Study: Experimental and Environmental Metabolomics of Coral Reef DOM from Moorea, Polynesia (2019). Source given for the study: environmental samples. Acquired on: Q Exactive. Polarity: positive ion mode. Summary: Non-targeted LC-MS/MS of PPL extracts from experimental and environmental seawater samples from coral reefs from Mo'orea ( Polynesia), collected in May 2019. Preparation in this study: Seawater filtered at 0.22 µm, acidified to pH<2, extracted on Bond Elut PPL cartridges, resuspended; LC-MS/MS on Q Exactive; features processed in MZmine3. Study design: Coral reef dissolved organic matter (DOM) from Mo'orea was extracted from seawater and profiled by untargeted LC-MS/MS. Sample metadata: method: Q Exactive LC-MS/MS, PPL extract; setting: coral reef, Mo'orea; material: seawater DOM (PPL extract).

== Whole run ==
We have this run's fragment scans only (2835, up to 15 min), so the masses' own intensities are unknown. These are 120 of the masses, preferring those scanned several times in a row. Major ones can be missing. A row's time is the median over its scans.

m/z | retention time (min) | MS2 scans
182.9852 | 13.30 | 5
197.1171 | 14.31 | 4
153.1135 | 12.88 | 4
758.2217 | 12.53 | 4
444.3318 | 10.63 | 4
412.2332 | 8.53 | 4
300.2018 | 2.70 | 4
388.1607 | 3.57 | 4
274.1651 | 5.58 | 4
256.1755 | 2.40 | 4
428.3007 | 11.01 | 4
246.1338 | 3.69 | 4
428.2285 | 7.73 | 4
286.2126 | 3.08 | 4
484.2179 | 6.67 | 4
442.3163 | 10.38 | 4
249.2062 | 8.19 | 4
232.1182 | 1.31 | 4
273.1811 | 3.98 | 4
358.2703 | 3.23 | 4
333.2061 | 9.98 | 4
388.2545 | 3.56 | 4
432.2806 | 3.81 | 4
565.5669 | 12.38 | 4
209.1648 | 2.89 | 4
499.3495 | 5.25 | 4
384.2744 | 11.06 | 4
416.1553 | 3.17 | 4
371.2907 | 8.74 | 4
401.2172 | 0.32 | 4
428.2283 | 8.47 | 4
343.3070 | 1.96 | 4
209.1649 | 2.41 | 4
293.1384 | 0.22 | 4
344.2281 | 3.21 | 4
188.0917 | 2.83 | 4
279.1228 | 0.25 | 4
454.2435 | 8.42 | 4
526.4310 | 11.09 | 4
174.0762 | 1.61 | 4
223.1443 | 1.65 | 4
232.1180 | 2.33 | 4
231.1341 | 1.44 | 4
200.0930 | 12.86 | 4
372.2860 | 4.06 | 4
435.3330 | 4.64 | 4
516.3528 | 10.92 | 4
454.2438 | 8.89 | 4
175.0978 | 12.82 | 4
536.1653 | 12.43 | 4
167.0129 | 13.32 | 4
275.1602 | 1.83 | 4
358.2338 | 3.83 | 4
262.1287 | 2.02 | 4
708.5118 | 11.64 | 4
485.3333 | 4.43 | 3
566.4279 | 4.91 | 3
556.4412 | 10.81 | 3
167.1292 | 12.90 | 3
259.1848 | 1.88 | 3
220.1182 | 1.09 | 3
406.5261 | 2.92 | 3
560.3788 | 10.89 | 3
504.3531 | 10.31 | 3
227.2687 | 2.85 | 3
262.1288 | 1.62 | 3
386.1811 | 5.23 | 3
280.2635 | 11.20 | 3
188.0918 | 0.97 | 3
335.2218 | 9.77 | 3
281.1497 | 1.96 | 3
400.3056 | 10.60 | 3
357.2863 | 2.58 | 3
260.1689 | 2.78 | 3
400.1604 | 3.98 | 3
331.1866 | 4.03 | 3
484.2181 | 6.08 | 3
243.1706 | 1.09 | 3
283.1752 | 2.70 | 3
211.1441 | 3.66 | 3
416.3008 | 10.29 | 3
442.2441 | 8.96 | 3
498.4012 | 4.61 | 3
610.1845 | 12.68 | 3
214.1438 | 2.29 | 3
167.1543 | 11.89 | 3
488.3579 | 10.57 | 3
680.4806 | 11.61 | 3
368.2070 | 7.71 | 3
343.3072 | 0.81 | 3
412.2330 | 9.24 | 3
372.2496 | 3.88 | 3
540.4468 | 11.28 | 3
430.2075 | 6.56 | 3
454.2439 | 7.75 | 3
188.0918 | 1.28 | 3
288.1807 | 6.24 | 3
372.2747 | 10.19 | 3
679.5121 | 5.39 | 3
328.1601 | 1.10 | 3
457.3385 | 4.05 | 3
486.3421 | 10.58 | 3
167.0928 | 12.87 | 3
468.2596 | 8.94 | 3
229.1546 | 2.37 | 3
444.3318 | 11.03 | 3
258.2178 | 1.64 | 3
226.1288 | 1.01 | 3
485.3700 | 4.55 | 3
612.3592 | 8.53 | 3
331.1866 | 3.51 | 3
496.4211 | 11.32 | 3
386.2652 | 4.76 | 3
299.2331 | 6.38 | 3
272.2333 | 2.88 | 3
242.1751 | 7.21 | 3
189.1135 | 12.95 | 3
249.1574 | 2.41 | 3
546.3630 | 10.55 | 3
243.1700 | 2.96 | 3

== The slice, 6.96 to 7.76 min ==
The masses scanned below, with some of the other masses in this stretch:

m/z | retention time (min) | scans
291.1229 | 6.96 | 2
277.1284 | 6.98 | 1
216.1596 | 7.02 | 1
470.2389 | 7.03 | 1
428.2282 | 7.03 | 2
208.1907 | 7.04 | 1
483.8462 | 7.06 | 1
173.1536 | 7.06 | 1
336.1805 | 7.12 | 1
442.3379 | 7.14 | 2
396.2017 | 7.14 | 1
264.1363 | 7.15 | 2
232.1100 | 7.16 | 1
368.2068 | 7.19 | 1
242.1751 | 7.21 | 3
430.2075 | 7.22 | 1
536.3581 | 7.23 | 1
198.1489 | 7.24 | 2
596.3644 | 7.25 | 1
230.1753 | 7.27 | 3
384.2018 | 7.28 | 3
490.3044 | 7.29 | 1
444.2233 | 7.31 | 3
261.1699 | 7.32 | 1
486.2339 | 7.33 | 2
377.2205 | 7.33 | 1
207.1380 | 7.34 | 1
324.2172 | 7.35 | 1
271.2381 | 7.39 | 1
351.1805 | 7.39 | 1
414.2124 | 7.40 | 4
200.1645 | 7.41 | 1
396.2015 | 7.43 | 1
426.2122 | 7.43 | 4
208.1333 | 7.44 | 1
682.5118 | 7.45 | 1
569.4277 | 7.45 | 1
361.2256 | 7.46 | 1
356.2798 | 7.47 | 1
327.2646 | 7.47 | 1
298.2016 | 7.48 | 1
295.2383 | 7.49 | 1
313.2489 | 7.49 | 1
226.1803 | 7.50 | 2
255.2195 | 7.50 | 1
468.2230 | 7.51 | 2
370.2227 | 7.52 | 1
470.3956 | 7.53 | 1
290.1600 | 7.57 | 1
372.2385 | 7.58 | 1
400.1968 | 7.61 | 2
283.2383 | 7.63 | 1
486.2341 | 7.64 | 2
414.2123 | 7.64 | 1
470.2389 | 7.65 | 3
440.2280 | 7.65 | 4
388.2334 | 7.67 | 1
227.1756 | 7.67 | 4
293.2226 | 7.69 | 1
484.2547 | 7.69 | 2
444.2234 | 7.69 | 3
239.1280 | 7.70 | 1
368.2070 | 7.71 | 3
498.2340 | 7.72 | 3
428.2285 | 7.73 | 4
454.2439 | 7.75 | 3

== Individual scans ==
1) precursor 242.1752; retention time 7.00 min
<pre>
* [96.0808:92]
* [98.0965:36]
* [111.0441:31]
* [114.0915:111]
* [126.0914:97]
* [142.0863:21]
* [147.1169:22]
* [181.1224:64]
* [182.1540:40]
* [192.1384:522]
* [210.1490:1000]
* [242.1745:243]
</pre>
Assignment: Ion C13H24NO3+, likely [M+H]+ of C13H23NO3; structure open.

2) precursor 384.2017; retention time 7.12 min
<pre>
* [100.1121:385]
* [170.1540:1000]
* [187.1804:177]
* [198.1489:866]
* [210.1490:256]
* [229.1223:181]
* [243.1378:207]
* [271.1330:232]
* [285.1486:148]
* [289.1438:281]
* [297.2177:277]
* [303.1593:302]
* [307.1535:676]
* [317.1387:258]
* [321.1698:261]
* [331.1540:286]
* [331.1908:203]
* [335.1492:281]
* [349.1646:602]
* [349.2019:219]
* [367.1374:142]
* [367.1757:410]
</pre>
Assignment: Composition C19H30NO7+; not identified further.

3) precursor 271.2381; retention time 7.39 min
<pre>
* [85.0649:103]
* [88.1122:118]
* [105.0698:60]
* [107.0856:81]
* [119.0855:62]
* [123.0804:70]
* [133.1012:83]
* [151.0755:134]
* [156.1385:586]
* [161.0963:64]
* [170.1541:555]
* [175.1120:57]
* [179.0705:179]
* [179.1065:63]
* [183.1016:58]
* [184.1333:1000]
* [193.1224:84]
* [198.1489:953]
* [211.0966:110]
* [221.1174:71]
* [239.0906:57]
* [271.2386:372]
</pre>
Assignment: Ion C15H31N2O2+, likely [M+H]+ of C15H30N2O2; structure open.

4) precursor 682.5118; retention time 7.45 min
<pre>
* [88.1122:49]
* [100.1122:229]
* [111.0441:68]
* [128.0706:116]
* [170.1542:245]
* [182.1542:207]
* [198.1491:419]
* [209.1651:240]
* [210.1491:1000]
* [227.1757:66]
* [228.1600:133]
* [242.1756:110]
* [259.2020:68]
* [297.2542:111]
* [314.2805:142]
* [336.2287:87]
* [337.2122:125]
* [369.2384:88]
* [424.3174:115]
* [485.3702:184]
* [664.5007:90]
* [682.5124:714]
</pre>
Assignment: Ion C36H68N5O7+, likely [M+H]+ of C36H67N5O7; structure open.

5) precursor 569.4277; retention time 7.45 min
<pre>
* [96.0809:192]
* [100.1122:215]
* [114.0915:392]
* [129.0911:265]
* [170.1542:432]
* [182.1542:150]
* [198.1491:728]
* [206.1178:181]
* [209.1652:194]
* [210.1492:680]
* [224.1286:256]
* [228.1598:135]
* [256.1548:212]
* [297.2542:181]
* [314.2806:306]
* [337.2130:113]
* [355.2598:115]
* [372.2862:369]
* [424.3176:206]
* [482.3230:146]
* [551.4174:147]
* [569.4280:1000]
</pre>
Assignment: Ion C30H57N4O6+, likely [M+H]+ of C30H56N4O6; structure open. Class: Fatty Acyls.

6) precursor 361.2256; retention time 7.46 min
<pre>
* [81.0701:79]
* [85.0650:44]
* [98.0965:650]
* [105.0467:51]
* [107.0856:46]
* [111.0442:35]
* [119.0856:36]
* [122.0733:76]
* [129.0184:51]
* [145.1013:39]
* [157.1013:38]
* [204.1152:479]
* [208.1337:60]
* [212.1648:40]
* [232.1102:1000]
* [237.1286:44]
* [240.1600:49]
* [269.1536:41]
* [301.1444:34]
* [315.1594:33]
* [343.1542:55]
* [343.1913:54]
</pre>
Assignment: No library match. No formula scored well. Fragments with one fitting formula: 129.0184 C5H5O4+, 98.0965 C6H12N+, 81.0701 C6H9+.

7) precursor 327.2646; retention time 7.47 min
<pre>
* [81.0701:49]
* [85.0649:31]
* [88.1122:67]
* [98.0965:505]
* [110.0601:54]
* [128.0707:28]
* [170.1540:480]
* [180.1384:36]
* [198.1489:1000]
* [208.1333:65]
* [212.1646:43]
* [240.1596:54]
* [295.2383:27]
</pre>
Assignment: Ion C18H35N2O3+, likely [M+H]+ of C18H34N2O3; structure open.

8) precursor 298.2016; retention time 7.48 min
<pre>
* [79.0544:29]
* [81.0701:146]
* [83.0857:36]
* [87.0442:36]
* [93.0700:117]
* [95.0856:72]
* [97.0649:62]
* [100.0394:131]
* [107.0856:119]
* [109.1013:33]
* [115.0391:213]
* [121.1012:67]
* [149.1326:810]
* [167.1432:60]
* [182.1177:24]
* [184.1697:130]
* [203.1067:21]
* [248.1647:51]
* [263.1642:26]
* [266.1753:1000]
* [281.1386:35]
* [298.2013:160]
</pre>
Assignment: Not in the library, but it fragments like FA 11:1 amide of valine offset by +13.9793 = +O -H2. Likely C16H27NO4, observed as [M+H]+. Likely change: CH2 oxidized to a carbonyl. The link is tentative.

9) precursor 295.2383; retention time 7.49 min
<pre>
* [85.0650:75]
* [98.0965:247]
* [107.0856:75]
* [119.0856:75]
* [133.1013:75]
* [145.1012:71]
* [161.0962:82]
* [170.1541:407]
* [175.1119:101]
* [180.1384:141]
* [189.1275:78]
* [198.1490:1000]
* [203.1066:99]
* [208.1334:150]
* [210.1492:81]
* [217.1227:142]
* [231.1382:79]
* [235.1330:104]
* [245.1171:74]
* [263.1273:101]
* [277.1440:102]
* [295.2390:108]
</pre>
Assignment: Composition C17H31N2O2+; not identified further.

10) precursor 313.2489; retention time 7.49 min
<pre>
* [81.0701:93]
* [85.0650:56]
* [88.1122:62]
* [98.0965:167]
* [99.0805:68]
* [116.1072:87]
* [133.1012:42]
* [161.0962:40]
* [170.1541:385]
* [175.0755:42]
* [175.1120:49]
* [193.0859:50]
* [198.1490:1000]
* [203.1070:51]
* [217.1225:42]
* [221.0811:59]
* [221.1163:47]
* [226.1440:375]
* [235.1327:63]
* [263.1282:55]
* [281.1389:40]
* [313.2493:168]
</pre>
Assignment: Ion C17H33N2O3+, likely [M+H]+ of C17H32N2O3; structure open.
Ranked candidates for C17H32N2O3 [M+H]+:
  0.11 CCCCCNC(=O)CCCCC(=O)NCCCCCC=O (in silico)
  0.89 none of these

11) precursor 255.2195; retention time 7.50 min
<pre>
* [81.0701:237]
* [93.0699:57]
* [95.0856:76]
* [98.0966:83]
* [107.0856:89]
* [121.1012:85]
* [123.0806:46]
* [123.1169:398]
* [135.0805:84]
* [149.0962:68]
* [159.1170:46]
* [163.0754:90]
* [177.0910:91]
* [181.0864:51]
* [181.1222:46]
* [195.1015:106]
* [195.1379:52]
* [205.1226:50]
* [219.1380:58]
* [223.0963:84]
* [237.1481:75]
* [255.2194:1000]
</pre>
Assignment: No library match. No formula scored well. Fragments with one fitting formula: 98.0966 C6H12N+.

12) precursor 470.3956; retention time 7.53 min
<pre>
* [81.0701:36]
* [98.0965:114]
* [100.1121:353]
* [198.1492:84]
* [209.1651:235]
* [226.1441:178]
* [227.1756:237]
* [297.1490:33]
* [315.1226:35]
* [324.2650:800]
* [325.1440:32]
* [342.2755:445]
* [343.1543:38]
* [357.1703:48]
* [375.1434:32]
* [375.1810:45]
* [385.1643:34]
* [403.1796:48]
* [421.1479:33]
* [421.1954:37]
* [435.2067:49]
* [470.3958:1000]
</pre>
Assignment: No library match. Ranked ion formulas (unconfirmed): C26H52N3O4+ 0.12. Fragments with one fitting formula: 100.1121 C6H14N+, 98.0965 C6H12N+.

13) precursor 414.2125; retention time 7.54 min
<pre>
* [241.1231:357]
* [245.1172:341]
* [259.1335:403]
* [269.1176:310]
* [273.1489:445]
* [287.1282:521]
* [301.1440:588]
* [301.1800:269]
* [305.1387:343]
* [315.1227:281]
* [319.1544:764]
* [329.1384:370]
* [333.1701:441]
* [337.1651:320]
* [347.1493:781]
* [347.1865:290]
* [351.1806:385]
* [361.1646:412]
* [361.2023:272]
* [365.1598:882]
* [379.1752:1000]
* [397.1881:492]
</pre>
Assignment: Ion C20H32NO8+, likely [M+NH4]+ of C20H28O8; structure open.

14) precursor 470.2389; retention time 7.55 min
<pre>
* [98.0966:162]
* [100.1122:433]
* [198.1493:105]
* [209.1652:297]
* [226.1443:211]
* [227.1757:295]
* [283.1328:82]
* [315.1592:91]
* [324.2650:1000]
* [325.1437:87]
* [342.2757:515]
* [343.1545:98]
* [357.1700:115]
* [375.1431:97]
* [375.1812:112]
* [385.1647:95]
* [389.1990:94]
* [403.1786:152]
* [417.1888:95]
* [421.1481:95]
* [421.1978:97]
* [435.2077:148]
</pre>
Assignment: Composition C23H36NO9+; not identified further.

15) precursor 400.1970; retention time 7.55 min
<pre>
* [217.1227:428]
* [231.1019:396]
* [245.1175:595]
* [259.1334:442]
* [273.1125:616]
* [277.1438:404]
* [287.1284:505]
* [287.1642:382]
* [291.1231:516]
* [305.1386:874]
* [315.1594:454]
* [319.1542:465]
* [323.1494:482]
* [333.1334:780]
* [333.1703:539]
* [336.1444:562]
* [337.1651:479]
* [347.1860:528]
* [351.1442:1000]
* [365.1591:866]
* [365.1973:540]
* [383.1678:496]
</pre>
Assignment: Composition C19H30NO8+; not identified further.

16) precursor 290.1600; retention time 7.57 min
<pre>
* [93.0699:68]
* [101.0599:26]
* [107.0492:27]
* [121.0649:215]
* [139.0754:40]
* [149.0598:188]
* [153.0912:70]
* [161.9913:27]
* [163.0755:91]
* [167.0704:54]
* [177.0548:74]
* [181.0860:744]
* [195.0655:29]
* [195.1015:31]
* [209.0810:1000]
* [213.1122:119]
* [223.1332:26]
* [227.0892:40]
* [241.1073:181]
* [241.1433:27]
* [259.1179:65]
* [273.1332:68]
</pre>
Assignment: Ion C13H24NO6+, likely [M+NH4]+ of C13H20O6; structure open.
Ranked candidates for C13H20O6 [M+NH4]+:
  0.11 trimethyl hept-4-ene-1,1,7-tricarboxylate, COC(=O)CCC=CCCC(C(=O)OC)C(=O)OC
  0.03 C=C(C(=O)OC)C(CCCCC(=O)OC)C(=O)OC (in silico)
  0.86 none of these

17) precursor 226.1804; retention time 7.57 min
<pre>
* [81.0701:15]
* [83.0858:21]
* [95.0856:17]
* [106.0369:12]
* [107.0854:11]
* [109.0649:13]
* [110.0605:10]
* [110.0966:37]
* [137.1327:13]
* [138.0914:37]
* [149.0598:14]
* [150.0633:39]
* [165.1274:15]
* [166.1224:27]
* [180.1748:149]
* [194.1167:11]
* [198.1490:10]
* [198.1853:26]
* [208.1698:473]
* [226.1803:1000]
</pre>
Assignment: Ion C13H24NO2+, likely [M+H]+ of C13H23NO2; structure open.

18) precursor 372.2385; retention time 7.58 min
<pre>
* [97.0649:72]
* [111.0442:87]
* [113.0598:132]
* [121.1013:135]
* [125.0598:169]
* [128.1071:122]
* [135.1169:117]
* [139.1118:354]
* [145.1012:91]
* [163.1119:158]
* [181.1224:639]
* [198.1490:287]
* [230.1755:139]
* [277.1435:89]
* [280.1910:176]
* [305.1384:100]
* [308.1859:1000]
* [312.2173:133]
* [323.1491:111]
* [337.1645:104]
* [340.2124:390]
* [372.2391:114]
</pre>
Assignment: Ion C19H34NO6+, likely [M+H]+ of C19H33NO6; structure open.

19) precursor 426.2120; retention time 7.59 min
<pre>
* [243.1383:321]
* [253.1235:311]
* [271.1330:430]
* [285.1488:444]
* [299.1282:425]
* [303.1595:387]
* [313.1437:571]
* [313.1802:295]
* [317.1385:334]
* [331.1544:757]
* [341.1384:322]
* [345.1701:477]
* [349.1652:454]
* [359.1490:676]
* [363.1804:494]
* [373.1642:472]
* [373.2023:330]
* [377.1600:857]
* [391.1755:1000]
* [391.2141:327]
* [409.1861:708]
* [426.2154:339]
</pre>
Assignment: Ion C21H32NO8+, likely [M+NH4]+ of C21H28O8; structure open.

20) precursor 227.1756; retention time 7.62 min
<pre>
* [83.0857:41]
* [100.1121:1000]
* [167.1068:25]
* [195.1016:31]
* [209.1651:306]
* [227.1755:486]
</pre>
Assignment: Composition C12H23N2O2+; not identified further.

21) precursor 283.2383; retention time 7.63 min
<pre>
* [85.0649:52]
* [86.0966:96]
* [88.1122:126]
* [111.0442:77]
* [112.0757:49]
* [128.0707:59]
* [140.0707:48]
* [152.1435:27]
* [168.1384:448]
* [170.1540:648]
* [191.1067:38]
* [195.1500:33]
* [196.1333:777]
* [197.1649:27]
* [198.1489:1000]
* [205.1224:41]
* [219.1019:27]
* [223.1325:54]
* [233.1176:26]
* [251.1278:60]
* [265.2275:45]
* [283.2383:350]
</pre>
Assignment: Composition C16H31N2O2+; not identified further.

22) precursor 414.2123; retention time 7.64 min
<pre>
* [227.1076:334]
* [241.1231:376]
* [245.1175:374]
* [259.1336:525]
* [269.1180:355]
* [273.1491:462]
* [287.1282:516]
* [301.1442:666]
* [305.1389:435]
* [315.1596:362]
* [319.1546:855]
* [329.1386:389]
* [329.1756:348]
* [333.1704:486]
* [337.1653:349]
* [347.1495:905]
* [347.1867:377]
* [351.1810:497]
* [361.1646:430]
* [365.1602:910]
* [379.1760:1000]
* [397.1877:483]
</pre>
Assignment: Ion C20H32NO8+, likely [M+NH4]+ of C20H28O8; structure open.

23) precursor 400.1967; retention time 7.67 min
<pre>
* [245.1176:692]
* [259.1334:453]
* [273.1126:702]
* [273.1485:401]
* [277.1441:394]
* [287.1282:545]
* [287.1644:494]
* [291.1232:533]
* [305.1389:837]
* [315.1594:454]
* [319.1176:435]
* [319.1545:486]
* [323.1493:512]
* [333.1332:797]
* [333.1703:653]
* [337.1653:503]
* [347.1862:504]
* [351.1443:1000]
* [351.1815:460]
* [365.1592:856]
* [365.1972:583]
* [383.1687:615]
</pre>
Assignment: Composition C19H30NO8+; not identified further.

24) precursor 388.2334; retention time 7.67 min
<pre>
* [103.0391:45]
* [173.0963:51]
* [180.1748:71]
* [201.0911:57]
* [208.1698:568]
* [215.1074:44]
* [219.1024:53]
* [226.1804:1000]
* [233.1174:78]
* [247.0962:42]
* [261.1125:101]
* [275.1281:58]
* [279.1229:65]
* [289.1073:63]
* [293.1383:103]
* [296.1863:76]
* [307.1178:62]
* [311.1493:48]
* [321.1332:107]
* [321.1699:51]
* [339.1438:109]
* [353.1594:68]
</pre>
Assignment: Ion formula probably C19H34NO7+.

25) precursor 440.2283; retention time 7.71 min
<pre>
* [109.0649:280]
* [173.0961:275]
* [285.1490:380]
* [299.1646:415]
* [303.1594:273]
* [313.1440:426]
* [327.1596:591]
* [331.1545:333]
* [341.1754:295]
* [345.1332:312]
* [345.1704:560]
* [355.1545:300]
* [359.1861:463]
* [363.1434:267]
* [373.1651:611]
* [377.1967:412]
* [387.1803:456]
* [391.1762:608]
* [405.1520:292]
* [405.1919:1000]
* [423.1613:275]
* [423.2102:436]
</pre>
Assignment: Ion C22H34NO8+, likely [M+NH4]+ of C22H30O8; structure open.

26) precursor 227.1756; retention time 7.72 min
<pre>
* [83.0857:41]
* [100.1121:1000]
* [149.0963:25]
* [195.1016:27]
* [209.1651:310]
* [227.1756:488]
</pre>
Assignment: Composition C12H23N2O2+; not identified further.

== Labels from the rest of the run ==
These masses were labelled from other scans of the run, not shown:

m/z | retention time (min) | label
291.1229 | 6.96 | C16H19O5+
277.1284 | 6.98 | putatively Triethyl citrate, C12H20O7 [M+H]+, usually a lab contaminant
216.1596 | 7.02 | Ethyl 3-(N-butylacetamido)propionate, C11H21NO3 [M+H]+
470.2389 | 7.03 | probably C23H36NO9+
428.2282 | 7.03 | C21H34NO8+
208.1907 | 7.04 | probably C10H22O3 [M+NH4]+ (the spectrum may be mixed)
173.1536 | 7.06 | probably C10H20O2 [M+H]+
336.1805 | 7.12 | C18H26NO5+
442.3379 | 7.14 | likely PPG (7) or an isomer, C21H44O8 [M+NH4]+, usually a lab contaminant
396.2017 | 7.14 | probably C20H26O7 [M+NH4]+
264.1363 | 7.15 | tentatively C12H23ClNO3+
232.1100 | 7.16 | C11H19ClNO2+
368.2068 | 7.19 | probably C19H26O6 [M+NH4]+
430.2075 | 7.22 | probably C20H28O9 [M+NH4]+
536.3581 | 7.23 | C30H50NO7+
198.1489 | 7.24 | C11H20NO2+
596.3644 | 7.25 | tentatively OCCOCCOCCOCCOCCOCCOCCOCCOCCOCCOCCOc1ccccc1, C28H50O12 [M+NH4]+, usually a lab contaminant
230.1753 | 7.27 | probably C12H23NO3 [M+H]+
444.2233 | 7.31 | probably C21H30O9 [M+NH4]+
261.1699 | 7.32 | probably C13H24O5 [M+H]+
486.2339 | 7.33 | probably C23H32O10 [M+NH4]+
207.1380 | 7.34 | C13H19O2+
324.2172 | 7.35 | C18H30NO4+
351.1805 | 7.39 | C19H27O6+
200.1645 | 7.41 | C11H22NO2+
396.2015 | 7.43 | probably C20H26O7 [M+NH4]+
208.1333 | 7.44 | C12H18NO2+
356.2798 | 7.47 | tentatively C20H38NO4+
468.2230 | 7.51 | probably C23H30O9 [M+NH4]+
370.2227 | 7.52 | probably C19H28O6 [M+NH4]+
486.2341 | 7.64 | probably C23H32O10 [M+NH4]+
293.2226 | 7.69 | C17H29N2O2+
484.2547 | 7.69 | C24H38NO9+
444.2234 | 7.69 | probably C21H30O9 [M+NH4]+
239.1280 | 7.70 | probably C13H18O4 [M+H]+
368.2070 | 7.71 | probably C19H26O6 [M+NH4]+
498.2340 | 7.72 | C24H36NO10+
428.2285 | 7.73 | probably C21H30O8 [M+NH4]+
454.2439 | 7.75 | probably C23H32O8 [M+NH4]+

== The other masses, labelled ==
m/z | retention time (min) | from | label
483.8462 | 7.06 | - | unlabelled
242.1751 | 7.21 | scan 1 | probably C13H23NO3 [M+H]+
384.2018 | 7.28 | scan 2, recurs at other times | C19H30NO7+ (perhaps background, or a peak's tail)
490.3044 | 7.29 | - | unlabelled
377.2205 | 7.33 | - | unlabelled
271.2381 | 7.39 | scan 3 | probably C15H30N2O2 [M+H]+
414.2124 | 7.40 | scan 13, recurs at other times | probably C20H28O8 [M+NH4]+ (perhaps background, or a peak's tail)
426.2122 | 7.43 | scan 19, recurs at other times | probably C21H28O8 [M+NH4]+ (perhaps background, or a peak's tail)
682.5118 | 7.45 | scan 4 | probably C36H67N5O7 [M+H]+
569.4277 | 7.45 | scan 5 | probably C30H56N4O6 [M+H]+
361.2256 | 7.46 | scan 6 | unlabelled
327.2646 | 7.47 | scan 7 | probably C18H34N2O3 [M+H]+
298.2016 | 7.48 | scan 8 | probably C16H27NO4 [M+H]+
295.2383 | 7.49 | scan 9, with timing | probably [M+H-H2O]+ of the molecule that gives 313.2489 (C17H32N2O3)
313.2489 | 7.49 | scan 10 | probably C17H32N2O3 [M+H]+
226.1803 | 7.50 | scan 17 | probably C13H23NO2 [M+H]+
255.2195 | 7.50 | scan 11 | unlabelled
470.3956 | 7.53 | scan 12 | unlabelled
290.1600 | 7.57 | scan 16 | probably C13H20O6 [M+NH4]+
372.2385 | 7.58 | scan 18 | probably C19H33NO6 [M+H]+
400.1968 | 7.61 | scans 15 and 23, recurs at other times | C19H30NO8+ (perhaps background, or a peak's tail)
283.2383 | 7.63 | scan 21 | C16H31N2O2+
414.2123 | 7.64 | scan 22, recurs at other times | probably C20H28O8 [M+NH4]+ (perhaps background, or a peak's tail)
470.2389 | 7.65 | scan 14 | C23H36NO9+
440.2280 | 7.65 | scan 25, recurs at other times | probably C22H30O8 [M+NH4]+ (perhaps background, or a peak's tail)
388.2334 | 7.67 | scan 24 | tentatively C19H34NO7+
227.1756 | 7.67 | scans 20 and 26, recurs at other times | C12H23N2O2+ (perhaps background, or a peak's tail)

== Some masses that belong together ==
- At 7.49 min, 2 masses probably come from one molecule, C17H32N2O3: 313.2489 [M+H]+ and 295.2383 [M+H-H2O]+.